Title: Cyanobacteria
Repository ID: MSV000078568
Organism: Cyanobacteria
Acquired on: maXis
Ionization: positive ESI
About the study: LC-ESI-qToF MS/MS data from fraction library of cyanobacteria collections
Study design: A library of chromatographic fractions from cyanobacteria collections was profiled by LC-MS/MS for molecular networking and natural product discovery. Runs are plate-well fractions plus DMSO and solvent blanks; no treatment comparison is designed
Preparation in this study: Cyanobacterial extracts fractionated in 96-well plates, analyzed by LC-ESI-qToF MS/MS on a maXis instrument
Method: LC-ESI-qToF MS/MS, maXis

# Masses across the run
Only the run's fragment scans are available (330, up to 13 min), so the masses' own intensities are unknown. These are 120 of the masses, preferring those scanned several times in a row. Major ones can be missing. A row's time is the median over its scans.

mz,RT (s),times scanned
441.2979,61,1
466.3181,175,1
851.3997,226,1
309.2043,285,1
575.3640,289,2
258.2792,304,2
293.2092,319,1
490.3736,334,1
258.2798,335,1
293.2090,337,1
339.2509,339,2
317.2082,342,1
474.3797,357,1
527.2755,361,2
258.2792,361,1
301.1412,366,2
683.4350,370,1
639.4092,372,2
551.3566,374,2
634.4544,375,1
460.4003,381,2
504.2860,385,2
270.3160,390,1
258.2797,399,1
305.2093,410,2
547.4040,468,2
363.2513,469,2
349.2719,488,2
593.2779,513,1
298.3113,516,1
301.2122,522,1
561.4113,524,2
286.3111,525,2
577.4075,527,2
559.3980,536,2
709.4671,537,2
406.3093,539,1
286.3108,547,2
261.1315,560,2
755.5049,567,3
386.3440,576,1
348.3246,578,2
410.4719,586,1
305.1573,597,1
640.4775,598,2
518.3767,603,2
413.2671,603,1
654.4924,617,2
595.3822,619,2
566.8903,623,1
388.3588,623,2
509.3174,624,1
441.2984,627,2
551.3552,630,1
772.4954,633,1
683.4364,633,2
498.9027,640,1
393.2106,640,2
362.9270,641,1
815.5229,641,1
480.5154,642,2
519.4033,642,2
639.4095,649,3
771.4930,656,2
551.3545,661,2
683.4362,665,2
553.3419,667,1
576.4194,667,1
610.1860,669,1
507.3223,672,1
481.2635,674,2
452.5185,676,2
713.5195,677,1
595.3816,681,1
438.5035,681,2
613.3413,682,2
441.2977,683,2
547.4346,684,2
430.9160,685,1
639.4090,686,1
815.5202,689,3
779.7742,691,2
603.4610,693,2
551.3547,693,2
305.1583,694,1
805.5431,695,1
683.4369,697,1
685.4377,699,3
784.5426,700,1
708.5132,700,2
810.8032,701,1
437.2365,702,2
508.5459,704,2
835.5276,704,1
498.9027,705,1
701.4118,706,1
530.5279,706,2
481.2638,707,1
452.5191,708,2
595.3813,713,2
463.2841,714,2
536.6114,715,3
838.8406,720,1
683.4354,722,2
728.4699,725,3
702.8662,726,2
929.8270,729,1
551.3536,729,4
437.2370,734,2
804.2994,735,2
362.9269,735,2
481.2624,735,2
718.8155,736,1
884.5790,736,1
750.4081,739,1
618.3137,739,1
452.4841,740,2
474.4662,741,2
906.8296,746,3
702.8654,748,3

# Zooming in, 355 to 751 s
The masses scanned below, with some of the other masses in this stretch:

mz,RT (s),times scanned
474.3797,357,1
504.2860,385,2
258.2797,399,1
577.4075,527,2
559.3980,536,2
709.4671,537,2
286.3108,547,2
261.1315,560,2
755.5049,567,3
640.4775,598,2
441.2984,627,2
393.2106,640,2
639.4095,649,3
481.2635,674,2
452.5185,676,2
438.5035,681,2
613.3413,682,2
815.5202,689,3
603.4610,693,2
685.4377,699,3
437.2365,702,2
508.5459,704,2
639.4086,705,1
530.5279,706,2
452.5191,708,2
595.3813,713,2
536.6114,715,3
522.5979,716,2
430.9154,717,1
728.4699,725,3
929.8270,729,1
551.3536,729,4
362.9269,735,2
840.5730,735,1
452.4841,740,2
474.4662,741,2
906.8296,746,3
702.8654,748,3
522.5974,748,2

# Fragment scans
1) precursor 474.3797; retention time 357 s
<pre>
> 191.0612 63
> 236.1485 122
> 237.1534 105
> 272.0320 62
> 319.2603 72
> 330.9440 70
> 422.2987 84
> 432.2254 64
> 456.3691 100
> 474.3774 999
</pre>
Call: Best ion formula, uncertain: C26H52NO6+.

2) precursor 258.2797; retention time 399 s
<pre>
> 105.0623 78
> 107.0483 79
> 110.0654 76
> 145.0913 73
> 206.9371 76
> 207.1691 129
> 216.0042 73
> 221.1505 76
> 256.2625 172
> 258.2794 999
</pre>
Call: Best ion formula, uncertain: C16H36NO+.

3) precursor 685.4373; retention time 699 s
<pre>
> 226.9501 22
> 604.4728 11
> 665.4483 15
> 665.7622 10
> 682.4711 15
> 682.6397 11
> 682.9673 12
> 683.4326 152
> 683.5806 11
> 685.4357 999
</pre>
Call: The ion is C42H63NaO4P+. Another ion of the same compound would help confirm this.

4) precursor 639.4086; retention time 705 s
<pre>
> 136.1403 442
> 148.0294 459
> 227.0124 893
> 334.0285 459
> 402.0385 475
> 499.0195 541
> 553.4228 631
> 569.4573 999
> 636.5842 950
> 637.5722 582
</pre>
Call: Best ion formula, uncertain: C33H60NaO10+. This scan alone may not settle the call.

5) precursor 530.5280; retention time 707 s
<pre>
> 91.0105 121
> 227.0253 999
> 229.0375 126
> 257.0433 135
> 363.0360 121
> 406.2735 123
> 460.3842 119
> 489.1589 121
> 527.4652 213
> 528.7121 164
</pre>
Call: Best ion formula, uncertain: C34H69NNaO+. Another ion of the same compound would help confirm this.

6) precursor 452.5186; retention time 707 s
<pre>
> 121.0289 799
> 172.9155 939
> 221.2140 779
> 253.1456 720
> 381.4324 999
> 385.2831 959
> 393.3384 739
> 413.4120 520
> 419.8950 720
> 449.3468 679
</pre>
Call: Best ion formula, uncertain: C31H66N+.

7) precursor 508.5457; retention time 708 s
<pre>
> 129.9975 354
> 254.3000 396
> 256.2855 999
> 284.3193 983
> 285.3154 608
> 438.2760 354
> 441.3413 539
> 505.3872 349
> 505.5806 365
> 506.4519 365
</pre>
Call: Best ion formula, uncertain: C34H70NO+. This scan alone may not settle the call.

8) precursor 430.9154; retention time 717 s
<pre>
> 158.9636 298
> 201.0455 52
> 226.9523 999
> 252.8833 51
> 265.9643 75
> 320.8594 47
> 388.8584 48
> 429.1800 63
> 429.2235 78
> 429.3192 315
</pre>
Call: Likely salt cluster ion.

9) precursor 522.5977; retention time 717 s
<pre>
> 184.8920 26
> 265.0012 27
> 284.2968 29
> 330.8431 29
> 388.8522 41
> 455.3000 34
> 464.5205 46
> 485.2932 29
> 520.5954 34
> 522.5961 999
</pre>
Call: Best ion formula, uncertain: C36H76N+.

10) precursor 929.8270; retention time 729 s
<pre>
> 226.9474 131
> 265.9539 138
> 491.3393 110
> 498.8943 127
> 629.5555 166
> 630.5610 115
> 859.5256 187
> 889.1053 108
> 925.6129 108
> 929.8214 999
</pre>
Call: Best ion formula, uncertain: C58H109N2O6+. Another ion of the same compound would help confirm this.

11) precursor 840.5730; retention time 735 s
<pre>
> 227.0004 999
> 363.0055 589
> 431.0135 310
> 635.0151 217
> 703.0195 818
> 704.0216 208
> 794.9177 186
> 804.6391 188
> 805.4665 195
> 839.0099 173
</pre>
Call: Best ion formula, uncertain: C44H84NNaO10P+. Another ion of the same compound would help confirm this. Some main peaks are unassigned, so the spectrum may be mixed.

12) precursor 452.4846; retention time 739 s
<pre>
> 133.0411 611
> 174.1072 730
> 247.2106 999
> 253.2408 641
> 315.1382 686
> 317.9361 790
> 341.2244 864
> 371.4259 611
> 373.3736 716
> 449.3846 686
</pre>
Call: Best ion formula, uncertain: C30H62NO+. This scan alone may not settle the call.

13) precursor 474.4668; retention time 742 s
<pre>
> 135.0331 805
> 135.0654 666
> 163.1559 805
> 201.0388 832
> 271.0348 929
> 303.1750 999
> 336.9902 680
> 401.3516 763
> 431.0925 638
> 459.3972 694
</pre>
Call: Best ion formula, uncertain: C30H61NNaO+. Another ion of the same compound would help confirm this.

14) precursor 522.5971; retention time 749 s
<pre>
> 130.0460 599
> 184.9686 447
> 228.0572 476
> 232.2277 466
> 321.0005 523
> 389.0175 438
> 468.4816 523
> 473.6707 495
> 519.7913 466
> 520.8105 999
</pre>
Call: Best ion formula, uncertain: C36H76N+.

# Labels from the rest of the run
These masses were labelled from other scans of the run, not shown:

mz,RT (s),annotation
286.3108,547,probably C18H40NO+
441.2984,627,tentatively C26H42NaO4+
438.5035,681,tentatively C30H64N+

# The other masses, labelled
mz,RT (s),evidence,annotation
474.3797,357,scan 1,tentatively C26H52NO6+
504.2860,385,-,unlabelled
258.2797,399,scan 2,tentatively C16H36NO+
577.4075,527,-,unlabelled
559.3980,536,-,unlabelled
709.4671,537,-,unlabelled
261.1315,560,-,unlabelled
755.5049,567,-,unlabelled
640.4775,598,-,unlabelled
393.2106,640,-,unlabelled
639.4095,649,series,"probably a PEG-type polymer or detergent, one of a series 44.026 Da apart in neutral mass"
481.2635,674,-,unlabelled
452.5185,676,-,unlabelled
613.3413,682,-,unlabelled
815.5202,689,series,"probably a PEG-type polymer or detergent, one of a series 44.026 Da apart in neutral mass"
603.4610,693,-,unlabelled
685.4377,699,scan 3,probably C42H63NaO4P+
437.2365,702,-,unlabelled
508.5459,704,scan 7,tentatively C34H70NO+
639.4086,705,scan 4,"tentatively C33H60NaO10+, in a PEG-type series, so probably a contaminant"
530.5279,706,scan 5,tentatively C34H69NNaO+
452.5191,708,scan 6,tentatively C31H66N+
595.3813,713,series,"probably a PEG-type polymer or detergent, one of a series 44.026 Da apart in neutral mass"
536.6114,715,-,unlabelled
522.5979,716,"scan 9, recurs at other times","tentatively C36H76N+ (perhaps background, or a peak's tail)"
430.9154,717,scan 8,probably a salt cluster ion
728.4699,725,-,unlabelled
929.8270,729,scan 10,tentatively C58H109N2O6+
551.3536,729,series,"probably a PEG-type polymer or detergent, one of a series 44.026 Da apart in neutral mass"
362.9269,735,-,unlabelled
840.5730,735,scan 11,tentatively C44H84NNaO10P+ (the spectrum may be mixed)
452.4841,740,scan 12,tentatively C30H62NO+
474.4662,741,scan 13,tentatively C30H61NNaO+
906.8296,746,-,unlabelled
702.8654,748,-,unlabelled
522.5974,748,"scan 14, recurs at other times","tentatively C36H76N+ (perhaps background, or a peak's tail)"